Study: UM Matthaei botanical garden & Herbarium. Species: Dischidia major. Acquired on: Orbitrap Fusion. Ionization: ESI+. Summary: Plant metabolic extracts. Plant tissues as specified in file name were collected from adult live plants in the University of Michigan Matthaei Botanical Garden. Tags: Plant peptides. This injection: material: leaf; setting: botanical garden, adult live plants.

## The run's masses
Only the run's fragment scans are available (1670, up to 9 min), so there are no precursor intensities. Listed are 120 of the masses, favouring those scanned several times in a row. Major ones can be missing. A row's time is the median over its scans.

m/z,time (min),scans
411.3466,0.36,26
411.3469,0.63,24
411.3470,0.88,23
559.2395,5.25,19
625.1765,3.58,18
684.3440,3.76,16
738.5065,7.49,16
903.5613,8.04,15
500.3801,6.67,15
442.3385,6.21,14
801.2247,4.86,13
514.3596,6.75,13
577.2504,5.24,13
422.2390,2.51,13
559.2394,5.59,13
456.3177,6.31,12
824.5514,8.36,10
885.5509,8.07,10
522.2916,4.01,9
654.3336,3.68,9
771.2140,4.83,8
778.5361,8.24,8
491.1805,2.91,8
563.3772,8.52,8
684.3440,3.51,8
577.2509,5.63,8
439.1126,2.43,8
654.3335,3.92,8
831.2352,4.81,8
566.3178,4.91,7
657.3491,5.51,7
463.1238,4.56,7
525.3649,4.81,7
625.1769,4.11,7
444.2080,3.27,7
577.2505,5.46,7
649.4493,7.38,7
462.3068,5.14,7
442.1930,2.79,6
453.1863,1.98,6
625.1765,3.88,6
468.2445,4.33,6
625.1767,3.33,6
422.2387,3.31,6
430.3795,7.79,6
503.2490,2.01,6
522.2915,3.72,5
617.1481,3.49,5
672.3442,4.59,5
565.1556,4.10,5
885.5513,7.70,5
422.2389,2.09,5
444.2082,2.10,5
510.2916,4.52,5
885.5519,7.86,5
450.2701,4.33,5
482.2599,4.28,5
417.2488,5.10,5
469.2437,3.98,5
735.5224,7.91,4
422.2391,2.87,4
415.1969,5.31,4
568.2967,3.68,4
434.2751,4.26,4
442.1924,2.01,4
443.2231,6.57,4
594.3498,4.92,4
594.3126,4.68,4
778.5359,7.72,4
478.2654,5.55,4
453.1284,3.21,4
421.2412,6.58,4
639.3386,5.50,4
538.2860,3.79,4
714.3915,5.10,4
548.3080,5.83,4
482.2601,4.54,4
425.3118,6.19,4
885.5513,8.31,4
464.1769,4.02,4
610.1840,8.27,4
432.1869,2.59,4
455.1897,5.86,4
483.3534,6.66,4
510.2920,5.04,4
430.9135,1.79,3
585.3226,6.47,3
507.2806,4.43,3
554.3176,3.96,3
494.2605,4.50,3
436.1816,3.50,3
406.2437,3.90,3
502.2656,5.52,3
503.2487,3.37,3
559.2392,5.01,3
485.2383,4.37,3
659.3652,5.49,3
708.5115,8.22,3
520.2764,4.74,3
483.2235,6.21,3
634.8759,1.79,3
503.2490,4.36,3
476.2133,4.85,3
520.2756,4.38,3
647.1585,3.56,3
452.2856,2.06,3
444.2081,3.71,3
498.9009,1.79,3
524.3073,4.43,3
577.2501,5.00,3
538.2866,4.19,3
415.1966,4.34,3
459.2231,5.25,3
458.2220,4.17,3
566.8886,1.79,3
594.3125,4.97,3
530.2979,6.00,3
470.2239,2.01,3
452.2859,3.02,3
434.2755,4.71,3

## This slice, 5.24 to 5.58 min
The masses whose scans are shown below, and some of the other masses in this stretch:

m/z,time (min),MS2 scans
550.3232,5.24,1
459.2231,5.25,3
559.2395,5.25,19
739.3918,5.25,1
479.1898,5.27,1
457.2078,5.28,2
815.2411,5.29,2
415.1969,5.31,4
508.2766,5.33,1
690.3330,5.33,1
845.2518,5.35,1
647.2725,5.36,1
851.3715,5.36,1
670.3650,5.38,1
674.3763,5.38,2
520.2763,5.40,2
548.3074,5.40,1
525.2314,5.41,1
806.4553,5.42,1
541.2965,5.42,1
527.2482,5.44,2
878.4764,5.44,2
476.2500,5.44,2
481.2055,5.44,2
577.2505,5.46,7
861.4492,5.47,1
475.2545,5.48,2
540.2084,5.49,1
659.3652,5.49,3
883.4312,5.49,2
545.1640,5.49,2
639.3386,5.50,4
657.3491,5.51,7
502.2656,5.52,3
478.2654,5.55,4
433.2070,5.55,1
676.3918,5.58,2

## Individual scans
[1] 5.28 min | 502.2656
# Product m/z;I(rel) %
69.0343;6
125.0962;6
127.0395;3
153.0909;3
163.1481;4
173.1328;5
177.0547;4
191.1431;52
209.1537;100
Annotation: C24H40NO10+; most likely C24H36O10 as [M+NH4]+. No structure assigned.
Peak assignments:
  209.1537 C13H21O2+
  191.1431 C13H19O+
  173.1328 C13H17+
  163.1481 C12H19+
  125.0962 C8H13O+
  69.0343 C4H5O+

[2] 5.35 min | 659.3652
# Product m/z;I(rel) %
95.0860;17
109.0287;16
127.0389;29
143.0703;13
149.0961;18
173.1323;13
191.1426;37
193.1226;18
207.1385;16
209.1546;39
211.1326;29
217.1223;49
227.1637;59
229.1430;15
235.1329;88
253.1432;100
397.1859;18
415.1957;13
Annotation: C33H55O13+; most likely C33H54O13 as [M+H]+. No structure assigned. A better scan would help confirm this.
Peak assignments:
  415.1957 C20H31O9+
  397.1859 C20H29O8+
  253.1432 C14H21O4+
  235.1329 C14H19O3+
  229.1430 C12H21O4+
  227.1637 C13H23O3+
  217.1223 C14H17O2+
  211.1326 C12H19O3+
  209.1546 C13H21O2+
  207.1385 C13H19O2+
  193.1226 C12H17O2+
  191.1426 C13H19O+
  173.1323 C13H17+
  149.0961 C10H13O+
  143.0703 C7H11O3+
  109.0287 C6H5O2+
  95.0860 C7H11+

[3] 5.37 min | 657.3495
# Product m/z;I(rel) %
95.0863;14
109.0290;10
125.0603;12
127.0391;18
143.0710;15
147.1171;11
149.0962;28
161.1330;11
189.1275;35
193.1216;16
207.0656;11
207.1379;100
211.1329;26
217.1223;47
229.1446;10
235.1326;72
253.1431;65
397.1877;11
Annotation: Tentative composition C33H53O13+.
Peak assignments:
  397.1877 C20H29O8+
  253.1431 C14H21O4+
  235.1326 C14H19O3+
  229.1446 C12H21O4+
  217.1223 C14H17O2+
  211.1329 C12H19O3+
  207.1379 C13H19O2+
  207.0656 C11H11O4+
  193.1216 C12H17O2+
  189.1275 C13H17O+
  161.1330 C12H17+
  149.0962 C10H13O+
  147.1171 C11H15+
  143.0710 C7H11O3+
  125.0603 C7H9O2+
  109.0290 C6H5O2+
  95.0863 C7H11+

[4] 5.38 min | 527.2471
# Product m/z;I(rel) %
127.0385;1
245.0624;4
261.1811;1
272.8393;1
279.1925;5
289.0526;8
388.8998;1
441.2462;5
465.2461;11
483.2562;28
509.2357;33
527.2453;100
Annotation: C24H40NaO11+; most likely C24H40O11 as [M+Na]+. No structure assigned.
Peak assignments:
  527.2453 C24H40NaO11+ precursor
  509.2357 C24H38NaO10+ (loss of H2O)
  483.2562 C23H40NaO9+ (loss of CO2)
  465.2461 C23H38NaO8+ (loss of CH2O3)
  441.2462 C21H38NaO8+ (loss of C3H2O3)
  289.0526 C9H14NaO9+
  279.1925 C15H28NaO3+
  245.0624 C8H14NaO7+

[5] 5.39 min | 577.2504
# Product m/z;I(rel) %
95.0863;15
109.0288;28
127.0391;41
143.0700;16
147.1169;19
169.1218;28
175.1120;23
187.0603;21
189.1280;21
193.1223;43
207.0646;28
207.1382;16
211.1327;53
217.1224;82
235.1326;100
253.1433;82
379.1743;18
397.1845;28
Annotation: Tentative composition C26H41O14+.
Peak assignments:
  397.1845 C20H29O8+ (loss of C6H12O6)
  379.1743 C20H27O7+ (loss of C6H14O7)
  253.1433 C14H21O4+
  235.1326 C14H19O3+
  217.1224 C14H17O2+
  211.1327 C12H19O3+
  207.1382 C13H19O2+
  207.0646 C11H11O4+
  193.1223 C12H17O2+
  189.1280 C13H17O+
  187.0603 C8H11O5+
  175.1120 C12H15O+
  169.1218 C10H17O2+
  147.1169 C11H15+
  143.0700 C7H11O3+
  109.0288 C6H5O2+
  95.0863 C7H11+

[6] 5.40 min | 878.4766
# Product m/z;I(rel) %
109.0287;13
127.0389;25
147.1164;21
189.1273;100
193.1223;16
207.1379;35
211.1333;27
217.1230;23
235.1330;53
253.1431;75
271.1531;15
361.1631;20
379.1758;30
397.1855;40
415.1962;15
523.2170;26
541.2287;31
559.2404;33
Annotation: Small ions: 147.1164 C11H15+, 109.0287 C6H5O2+. Formula: undetermined. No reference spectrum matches.

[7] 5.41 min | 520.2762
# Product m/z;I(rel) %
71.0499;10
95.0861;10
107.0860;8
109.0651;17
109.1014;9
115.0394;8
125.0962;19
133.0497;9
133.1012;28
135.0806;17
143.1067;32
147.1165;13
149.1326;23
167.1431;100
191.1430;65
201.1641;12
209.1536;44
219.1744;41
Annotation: C24H42NO11+; most likely C24H38O11 as [M+NH4]+. No structure assigned.
Peak assignments:
  219.1744 C15H23O+
  209.1536 C13H21O2+
  201.1641 C15H21+
  191.1430 C13H19O+
  167.1431 C11H19O+
  149.1326 C11H17+
  147.1165 C11H15+
  143.1067 C8H15O2+
  135.0806 C9H11O+
  133.1012 C10H13+
  133.0497 C5H9O4+
  125.0962 C8H13O+
  115.0394 C5H7O3+
  109.1014 C8H13+
  109.0651 C7H9O+
  107.0860 C8H11+
  95.0861 C7H11+
  71.0499 C4H7O+

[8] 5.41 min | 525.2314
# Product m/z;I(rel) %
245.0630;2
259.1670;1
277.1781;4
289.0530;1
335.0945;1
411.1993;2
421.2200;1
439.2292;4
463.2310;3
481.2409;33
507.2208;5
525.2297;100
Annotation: Appears at about the same time as scan 7, and together they fit one molecule, C24H38O11, as [M+NH4]+ there and [M+Na]+ here. So this ion is probably C24H38NaO11+.
Peak assignments:
  525.2297 C24H38NaO11+ precursor
  507.2208 C24H36NaO10+ (loss of H2O)
  481.2409 C23H38NaO9+ (loss of CO2)
  463.2310 C23H36NaO8+ (loss of CH2O3)
  439.2292 C21H36NaO8+ (loss of C3H2O3)
  411.1993 C19H32NaO8+ (loss of C5H6O3)
  277.1781 C15H26NaO3+
  245.0630 C8H14NaO7+

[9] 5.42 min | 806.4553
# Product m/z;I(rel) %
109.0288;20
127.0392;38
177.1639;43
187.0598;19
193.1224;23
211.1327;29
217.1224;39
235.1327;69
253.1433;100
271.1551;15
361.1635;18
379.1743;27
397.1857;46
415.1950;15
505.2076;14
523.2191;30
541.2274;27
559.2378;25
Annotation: Small ions: 109.0288 C6H5O2+. Formula: undetermined. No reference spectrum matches.

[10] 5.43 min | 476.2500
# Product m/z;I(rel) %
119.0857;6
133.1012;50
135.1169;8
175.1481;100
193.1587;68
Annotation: C22H38NO10+; most likely C22H34O10 as [M+NH4]+. No structure assigned.
Peak assignments:
  193.1587 C13H21O+
  175.1481 C13H19+
  135.1169 C10H15+
  133.1012 C10H13+
  119.0857 C9H11+
Structure candidates for C22H34O10 [M+NH4]+, most likely first:
  CC1=CC(=O)CC(C)(C)C1CCC(C)OC1OC(COC(=O)CC(=O)O)C(O)C(O)C1O, p=26%
  other, p=74%

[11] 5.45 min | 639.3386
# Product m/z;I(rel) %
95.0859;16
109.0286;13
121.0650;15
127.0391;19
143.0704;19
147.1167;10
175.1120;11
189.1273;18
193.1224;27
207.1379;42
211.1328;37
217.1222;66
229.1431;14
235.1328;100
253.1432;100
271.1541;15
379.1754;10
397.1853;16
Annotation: Tentative composition C33H51O12+. Another ion of the same compound would help confirm this.
Peak assignments:
  397.1853 C20H29O8+
  379.1754 C20H27O7+
  271.1541 C14H23O5+
  253.1432 C14H21O4+
  235.1328 C14H19O3+
  229.1431 C12H21O4+
  217.1222 C14H17O2+
  211.1328 C12H19O3+
  207.1379 C13H19O2+
  193.1224 C12H17O2+
  189.1273 C13H17O+
  175.1120 C12H15O+
  147.1167 C11H15+
  143.0704 C7H11O3+
  121.0650 C8H9O+
  109.0286 C6H5O2+
  95.0859 C7H11+

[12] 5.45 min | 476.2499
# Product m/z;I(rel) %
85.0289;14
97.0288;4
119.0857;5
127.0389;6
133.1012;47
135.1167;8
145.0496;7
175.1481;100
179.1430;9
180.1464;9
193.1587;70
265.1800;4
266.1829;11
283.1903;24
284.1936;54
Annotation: C22H38NO10+; most likely C22H34O10 as [M+NH4]+. No structure assigned.
Peak assignments:
  283.1903 C16H27O4+ (loss of C6H11NO6)
  265.1800 C16H25O3+
  193.1587 C13H21O+
  179.1430 C12H19O+
  175.1481 C13H19+
  145.0496 C6H9O4+
  135.1167 C10H15+
  133.1012 C10H13+
  119.0857 C9H11+
  97.0288 C5H5O2+
  85.0289 C4H5O2+
Structure candidates for C22H34O10 [M+NH4]+, most likely first:
  CC1=CC(=O)CC(C)(C)C1CCC(C)OC1OC(COC(=O)CC(=O)O)C(O)C(O)C1O, p=38%
  CC(=O)CCC1=C(C)CC(OC2OC(COC(=O)CC(=O)O)C(O)C(O)C2O)CC1(C)C (in silico), p=4%
  other, p=58%

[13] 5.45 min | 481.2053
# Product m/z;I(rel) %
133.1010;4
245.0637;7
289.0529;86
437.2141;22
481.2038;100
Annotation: Appears at about the same time as scan 10, and the two masses fit one molecule, C22H34O10, as [M+NH4]+ there and [M+Na]+ here. So this ion is probably C22H34NaO10+.
Peak assignments:
  481.2038 C22H34NaO10+ precursor
  437.2141 C21H34NaO8+ (loss of CO2)
  289.0529 C9H14NaO9+ (loss of C13H20O)
  245.0637 C8H14NaO7+
  133.1010 C10H13+
Structure candidates for C22H34O10 [M+Na]+, most likely first:
  CC1=CC(O)CC(C)(C)C1C=CC(C)OC1OC(COC(=O)CC(=O)O)C(O)C(O)C1O (in silico), p=10%
  CC1=C(C=CC(C)O)C(C)(C)CC(OC2OC(COC(=O)CC(=O)O)C(O)C(O)C2O)C1 (in silico), p=4%
  other, p=86%

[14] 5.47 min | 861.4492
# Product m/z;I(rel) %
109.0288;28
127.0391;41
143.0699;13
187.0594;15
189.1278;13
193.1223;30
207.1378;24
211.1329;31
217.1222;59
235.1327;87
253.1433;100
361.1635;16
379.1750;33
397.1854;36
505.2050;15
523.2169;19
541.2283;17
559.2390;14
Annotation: Tentative composition C42H69O18+.
Peak assignments:
  559.2390 C26H39O13+
  541.2283 C26H37O12+
  523.2169 C26H35O11+
  397.1854 C20H29O8+
  379.1750 C20H27O7+
  361.1635 C20H25O6+
  253.1433 C14H21O4+
  235.1327 C14H19O3+
  217.1222 C14H17O2+
  211.1329 C12H19O3+
  207.1378 C13H19O2+
  193.1223 C12H17O2+
  189.1278 C13H17O+
  187.0594 C8H11O5+
  143.0699 C7H11O3+
  109.0288 C6H5O2+

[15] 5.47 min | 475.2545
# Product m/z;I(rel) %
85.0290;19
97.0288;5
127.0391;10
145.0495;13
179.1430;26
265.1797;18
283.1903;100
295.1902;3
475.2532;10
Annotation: Tentative composition C23H39O10+.
Peak assignments:
  475.2532 C23H39O10+ precursor
  283.1903 C16H27O4+ (loss of C7H12O6)
  265.1797 C16H25O3+
  179.1430 C12H19O+
  145.0495 C6H9O4+
  97.0288 C5H5O2+
  85.0290 C4H5O2+

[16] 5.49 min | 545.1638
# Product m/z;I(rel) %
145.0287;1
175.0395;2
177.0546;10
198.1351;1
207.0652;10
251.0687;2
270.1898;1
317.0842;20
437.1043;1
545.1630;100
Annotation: C25H30NaO12+; most likely C25H30O12 as [M+Na]+. No structure assigned. A better scan would help confirm this.
Peak assignments:
  545.1630 C25H30NaO12+ precursor
  437.1043 C18H22NaO11+ (loss of C7H8O)
  317.0842 C11H18NaO9+
  251.0687 C14H12NaO3+
  207.0652 C11H11O4+
  177.0546 C10H9O3+
  175.0395 C10H7O3+
  145.0287 C9H5O2+

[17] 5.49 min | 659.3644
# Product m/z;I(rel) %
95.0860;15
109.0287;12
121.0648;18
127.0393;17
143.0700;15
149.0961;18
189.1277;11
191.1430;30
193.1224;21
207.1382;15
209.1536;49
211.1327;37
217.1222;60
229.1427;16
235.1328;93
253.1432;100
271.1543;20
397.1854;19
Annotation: Tentative composition C33H55O13+. A better scan would help confirm this.
Peak assignments:
  397.1854 C20H29O8+
  271.1543 C14H23O5+
  253.1432 C14H21O4+
  235.1328 C14H19O3+
  229.1427 C12H21O4+
  217.1222 C14H17O2+
  211.1327 C12H19O3+
  209.1536 C13H21O2+
  207.1382 C13H19O2+
  193.1224 C12H17O2+
  191.1430 C13H19O+
  189.1277 C13H17O+
  149.0961 C10H13O+
  143.0700 C7H11O3+
  121.0648 C8H9O+
  109.0287 C6H5O2+
  95.0860 C7H11+

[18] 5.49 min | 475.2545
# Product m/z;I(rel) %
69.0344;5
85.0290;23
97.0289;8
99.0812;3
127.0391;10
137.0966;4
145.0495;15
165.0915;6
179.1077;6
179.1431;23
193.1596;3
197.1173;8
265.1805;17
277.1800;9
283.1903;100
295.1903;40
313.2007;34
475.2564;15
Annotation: Tentative composition C23H39O10+.
Peak assignments:
  475.2564 C23H39O10+ precursor
  313.2007 C17H29O5+ (loss of C6H10O5)
  295.1903 C17H27O4+ (loss of C6H12O6)
  283.1903 C16H27O4+ (loss of C7H12O6)
  277.1800 C17H25O3+ (loss of C6H14O7)
  265.1805 C16H25O3+
  197.1173 C11H17O3+
  179.1431 C12H19O+
  179.1077 C11H15O2+
  165.0915 C10H13O2+
  145.0495 C6H9O4+
  97.0289 C5H5O2+
  85.0290 C4H5O2+
  69.0344 C4H5O+

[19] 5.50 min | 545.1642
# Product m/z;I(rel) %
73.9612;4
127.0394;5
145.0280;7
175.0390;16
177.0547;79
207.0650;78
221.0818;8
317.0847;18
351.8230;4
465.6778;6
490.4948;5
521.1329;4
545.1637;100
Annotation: The ion is C27H29O12+.
Peak assignments:
  545.1637 C27H29O12+ precursor
  221.0818 C12H13O4+
  207.0650 C11H11O4+
  177.0547 C10H9O3+
  175.0390 C10H7O3+
  145.0280 C9H5O2+

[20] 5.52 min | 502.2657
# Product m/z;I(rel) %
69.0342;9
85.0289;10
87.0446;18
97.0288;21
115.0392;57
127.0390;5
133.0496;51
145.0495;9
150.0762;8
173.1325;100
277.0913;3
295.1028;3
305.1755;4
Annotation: C24H40NO10+; most likely C24H36O10 as [M+NH4]+. No structure assigned.
Peak assignments:
  173.1325 C13H17+
  150.0762 C5H12NO4+
  145.0495 C6H9O4+
  133.0496 C5H9O4+
  115.0392 C5H7O3+
  97.0288 C5H5O2+
  87.0446 C4H7O2+
  85.0289 C4H5O2+
  69.0342 C4H5O+

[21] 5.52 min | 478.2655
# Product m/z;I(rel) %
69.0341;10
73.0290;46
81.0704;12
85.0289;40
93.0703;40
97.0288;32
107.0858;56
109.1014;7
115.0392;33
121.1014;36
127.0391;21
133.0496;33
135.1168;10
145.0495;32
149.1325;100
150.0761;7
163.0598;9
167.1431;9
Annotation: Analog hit: [(1S,5R)-6,6-Dimethylbicyclo[3.1.1]hept-2-en-2-yl]methyl 6-O-alpha-L-arabinopyranosyl-beta-D-glucopyranoside | CC1(C)C2CC=C(COC3OC(COC4OCC(O)C(O)C4O)C(O)C(O)C3O)C1C2 | [M+NH4]+ | delta +14.0157 | +CH2. 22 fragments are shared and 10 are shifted. Formula C22H36O10, [M+NH4]+. Suggests one more CH2 (methylated form or homolog). The link is tentative.
Peak assignments:
  167.1431 C11H19O+
  163.0598 C6H11O5+
  150.0761 C5H12NO4+
  149.1325 C11H17+
  145.0495 C6H9O4+
  135.1168 C10H15+
  133.0496 C5H9O4+
  121.1014 C9H13+
  115.0392 C5H7O3+
  107.0858 C8H11+
  97.0288 C5H5O2+
  93.0703 C7H9+
  85.0289 C4H5O2+
  73.0290 C3H5O2+
  69.0341 C4H5O+

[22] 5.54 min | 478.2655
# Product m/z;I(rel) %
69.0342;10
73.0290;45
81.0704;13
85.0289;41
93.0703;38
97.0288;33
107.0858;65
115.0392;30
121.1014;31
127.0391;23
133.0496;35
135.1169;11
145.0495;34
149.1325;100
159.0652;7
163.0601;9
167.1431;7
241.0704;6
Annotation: Level 3: related to the [M+NH4]+ ion of [(1S,5R)-6,6-Dimethylbicyclo[3.1.1]hept-2-en-2-yl]methyl 6-O-alpha-L-arabinopyranosyl-beta-D-glucopyranoside, CC1(C)C2CC=C(COC3OC(COC4OCC(O)C(O)C4O)C(O)C(O)C3O)C1C2, with +CH2 (+14.0157 Da). (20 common, 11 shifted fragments) Formula C22H36O10, [M+NH4]+. Suggests one more CH2 (methylated form or homolog). The formula is firmer than the structure.
Peak assignments:
  241.0704 C11H13O6+
  167.1431 C11H19O+
  163.0601 C6H11O5+
  159.0652 C7H11O4+
  149.1325 C11H17+
  145.0495 C6H9O4+
  135.1169 C10H15+
  133.0496 C5H9O4+
  121.1014 C9H13+
  115.0392 C5H7O3+
  107.0858 C8H11+
  97.0288 C5H5O2+
  93.0703 C7H9+
  85.0289 C4H5O2+
  73.0290 C3H5O2+
  69.0342 C4H5O+

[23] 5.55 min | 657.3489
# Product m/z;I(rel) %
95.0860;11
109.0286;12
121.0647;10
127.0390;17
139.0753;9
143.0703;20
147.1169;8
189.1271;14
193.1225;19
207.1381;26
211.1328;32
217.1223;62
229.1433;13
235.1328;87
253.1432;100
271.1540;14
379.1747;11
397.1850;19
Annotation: Tentative composition C33H53O13+.
Peak assignments:
  397.1850 C20H29O8+
  379.1747 C20H27O7+
  271.1540 C14H23O5+
  253.1432 C14H21O4+
  235.1328 C14H19O3+
  229.1433 C12H21O4+
  217.1223 C14H17O2+
  211.1328 C12H19O3+
  207.1381 C13H19O2+
  193.1225 C12H17O2+
  189.1271 C13H17O+
  147.1169 C11H15+
  143.0703 C7H11O3+
  139.0753 C8H11O2+
  121.0647 C8H9O+
  109.0286 C6H5O2+
  95.0860 C7H11+

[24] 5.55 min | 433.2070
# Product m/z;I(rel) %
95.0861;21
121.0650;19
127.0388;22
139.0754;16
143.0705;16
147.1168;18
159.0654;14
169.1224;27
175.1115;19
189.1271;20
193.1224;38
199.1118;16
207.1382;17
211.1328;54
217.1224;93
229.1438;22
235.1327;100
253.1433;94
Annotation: C20H33O10+; most likely C20H32O10 as [M+H]+. No structure assigned.
Peak assignments:
  253.1433 C14H21O4+ (loss of C6H12O6)
  235.1327 C14H19O3+ (loss of C6H14O7)
  229.1438 C12H21O4+
  217.1224 C14H17O2+
  211.1328 C12H19O3+
  207.1382 C13H19O2+
  199.1118 C14H15O+
  193.1224 C12H17O2+
  189.1271 C13H17O+
  175.1115 C12H15O+
  169.1224 C10H17O2+
  159.0654 C7H11O4+
  147.1168 C11H15+
  143.0705 C7H11O3+
  139.0754 C8H11O2+
  121.0650 C8H9O+
  95.0861 C7H11+

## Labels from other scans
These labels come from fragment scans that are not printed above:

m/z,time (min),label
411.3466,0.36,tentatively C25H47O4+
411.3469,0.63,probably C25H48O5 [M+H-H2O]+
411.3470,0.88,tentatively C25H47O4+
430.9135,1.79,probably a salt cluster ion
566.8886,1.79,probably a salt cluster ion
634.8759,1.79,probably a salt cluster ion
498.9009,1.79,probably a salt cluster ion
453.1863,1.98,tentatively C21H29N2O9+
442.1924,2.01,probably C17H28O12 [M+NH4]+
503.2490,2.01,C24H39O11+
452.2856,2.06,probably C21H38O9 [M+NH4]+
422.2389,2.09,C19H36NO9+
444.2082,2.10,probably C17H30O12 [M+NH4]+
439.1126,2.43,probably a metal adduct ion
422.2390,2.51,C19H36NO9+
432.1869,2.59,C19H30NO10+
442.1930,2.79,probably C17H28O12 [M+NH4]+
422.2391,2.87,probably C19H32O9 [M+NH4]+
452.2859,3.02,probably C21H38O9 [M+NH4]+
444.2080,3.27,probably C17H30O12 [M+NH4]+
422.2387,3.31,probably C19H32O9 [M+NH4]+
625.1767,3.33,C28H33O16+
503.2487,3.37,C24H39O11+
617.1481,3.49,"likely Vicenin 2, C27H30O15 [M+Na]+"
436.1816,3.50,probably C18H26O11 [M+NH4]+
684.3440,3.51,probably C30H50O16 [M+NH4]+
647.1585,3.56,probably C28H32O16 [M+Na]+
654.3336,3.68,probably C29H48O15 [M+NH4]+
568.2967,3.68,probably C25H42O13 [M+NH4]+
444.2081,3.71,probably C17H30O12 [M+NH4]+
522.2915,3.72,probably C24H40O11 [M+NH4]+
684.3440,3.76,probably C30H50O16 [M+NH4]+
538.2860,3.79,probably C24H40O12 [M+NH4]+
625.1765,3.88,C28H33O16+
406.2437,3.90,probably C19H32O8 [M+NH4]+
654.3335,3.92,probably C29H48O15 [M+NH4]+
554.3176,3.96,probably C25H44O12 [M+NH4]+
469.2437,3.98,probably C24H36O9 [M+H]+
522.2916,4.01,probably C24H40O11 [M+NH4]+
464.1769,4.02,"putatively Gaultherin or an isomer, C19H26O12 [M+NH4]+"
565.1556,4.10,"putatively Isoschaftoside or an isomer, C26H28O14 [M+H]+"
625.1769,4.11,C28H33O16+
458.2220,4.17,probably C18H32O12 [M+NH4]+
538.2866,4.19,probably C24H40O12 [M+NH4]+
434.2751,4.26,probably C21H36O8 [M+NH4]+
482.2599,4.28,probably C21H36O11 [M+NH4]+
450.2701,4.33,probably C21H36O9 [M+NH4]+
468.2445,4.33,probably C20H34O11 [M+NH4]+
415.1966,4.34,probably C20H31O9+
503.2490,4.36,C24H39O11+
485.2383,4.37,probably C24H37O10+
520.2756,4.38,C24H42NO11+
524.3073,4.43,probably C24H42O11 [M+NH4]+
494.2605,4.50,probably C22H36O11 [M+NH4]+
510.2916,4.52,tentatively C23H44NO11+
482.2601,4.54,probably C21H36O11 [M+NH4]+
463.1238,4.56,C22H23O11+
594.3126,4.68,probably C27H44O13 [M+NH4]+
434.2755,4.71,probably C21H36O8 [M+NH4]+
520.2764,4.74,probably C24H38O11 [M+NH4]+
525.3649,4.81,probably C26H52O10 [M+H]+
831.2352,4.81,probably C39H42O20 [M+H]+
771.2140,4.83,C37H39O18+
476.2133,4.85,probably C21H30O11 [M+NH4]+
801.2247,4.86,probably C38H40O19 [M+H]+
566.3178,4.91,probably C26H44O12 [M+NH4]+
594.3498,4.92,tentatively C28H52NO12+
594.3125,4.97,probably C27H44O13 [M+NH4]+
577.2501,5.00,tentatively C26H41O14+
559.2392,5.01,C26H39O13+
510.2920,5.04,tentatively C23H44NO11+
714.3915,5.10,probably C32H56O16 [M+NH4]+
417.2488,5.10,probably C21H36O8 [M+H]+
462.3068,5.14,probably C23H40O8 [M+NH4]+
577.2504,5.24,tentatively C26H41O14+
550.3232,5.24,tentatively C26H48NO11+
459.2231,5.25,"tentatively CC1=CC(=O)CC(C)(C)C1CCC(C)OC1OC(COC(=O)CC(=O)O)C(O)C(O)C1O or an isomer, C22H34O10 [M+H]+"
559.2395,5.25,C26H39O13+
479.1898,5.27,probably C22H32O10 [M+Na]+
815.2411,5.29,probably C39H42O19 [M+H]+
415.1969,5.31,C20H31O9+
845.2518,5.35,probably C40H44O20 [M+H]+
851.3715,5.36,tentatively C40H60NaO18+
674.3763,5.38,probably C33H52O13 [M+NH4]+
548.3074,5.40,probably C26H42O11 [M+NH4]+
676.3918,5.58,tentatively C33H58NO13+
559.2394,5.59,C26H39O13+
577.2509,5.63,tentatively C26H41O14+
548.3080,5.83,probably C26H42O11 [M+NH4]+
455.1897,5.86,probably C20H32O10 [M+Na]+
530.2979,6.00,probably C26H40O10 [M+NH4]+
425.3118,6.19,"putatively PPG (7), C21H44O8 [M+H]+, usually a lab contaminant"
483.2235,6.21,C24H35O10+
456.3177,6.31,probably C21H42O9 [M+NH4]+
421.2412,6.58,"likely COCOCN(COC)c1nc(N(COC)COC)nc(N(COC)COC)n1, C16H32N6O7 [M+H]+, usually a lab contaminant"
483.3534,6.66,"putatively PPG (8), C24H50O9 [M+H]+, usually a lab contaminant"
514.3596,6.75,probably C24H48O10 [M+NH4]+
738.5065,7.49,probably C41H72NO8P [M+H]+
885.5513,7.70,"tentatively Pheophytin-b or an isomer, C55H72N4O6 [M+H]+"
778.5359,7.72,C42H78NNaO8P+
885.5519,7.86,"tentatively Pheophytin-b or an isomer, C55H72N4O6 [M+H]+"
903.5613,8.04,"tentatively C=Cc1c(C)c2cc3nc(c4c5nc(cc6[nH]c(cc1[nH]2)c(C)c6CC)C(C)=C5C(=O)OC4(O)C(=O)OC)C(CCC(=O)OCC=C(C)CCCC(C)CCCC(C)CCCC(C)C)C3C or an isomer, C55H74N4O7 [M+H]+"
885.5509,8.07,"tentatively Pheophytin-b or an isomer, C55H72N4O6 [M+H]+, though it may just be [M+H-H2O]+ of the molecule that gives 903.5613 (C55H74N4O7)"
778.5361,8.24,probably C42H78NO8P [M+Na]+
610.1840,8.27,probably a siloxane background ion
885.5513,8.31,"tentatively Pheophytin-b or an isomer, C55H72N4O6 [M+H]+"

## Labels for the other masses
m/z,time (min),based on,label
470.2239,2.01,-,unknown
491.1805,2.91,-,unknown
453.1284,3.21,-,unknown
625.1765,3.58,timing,probably [M+H]+ of the molecule that gives 647.1585 (C28H32O16)
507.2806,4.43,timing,probably [M+H]+ of the molecule that gives 524.3073 (C24H42O11)
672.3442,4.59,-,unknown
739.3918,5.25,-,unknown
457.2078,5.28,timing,probably [M+H]+ of the molecule that gives 479.1898 (C22H32O10)
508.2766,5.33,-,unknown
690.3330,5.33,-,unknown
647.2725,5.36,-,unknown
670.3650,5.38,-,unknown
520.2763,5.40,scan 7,probably C24H38O11 [M+NH4]+
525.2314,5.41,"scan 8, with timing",probably [M+Na]+ of the molecule that gives 520.2763 (C24H38O11)
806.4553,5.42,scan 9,unknown
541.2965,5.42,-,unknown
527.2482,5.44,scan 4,probably C24H40O11 [M+Na]+
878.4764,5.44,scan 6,unknown
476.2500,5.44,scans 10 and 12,probably C22H34O10 [M+NH4]+
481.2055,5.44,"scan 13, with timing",probably [M+Na]+ of the molecule that gives 476.2500 (C22H34O10)
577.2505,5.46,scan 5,tentatively C26H41O14+
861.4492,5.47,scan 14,tentatively C42H69O18+
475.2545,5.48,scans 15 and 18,tentatively C23H39O10+
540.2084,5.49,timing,probably [M+NH4]+ of the molecule that gives 545.1640 (C25H30O12)
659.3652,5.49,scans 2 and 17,probably C33H54O13 [M+H]+
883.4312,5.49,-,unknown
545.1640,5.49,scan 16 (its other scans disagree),probably C25H30O12 [M+Na]+
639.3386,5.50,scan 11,tentatively C33H51O12+
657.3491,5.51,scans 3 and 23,tentatively C33H53O13+
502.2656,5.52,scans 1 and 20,probably C24H36O10 [M+NH4]+
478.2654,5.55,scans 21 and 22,probably C22H36O10 [M+NH4]+
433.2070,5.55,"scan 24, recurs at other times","probably C20H32O10 [M+H]+ (perhaps background, or a peak's tail)"
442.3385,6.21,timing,"probably [M+NH4]+ of the molecule that gives 425.3118 (putatively PPG (7)), usually a lab contaminant"
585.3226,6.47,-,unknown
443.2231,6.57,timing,"probably [M+Na]+ of the molecule that gives 421.2412 (likely COCOCN(COC)c1nc(N(COC)COC)nc(N(COC)COC)n1), usually a lab contaminant"
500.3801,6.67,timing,"probably [M+NH4]+ of the molecule that gives 483.3534 (putatively PPG (8)), usually a lab contaminant"
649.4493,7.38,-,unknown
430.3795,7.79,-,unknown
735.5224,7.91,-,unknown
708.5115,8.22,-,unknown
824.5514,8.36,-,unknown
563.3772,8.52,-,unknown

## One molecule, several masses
- At 3.56 min, 2 masses probably come from one molecule, C28H32O16: 647.1585 [M+Na]+ and 625.1765 [M+H]+.
- At 4.43 min, 2 masses probably come from one molecule, C24H42O11: 524.3073 [M+NH4]+ and 507.2806 [M+H]+.
- At 5.27 min, 2 masses probably come from one molecule, C22H32O10: 479.1898 [M+Na]+ and 457.2078 [M+H]+.
- At 5.40 min, 2 masses probably come from one molecule, C24H38O11: 520.2763 [M+NH4]+ and 525.2314 [M+Na]+.
- At 5.44 min, 2 masses probably come from one molecule, C22H34O10: 476.2500 [M+NH4]+ and 481.2055 [M+Na]+.
- At 5.49 min, 2 masses probably come from one molecule, C25H30O12: 545.1640 [M+Na]+ and 540.2084 [M+NH4]+.
- At 6.19 min, 2 masses probably come from one molecule, putatively PPG (7) (C21H44O8), usually a lab contaminant: 425.3118 [M+H]+ and 442.3385 [M+NH4]+.
- At 6.58 min, 2 masses probably come from one molecule, likely COCOCN(COC)c1nc(N(COC)COC)nc(N(COC)COC)n1 (C16H32N6O7), usually a lab contaminant: 421.2412 [M+H]+ and 443.2231 [M+Na]+.
- At 6.66 min, 2 masses probably come from one molecule, putatively PPG (8) (C24H50O9), usually a lab contaminant: 483.3534 [M+H]+ and 500.3801 [M+NH4]+.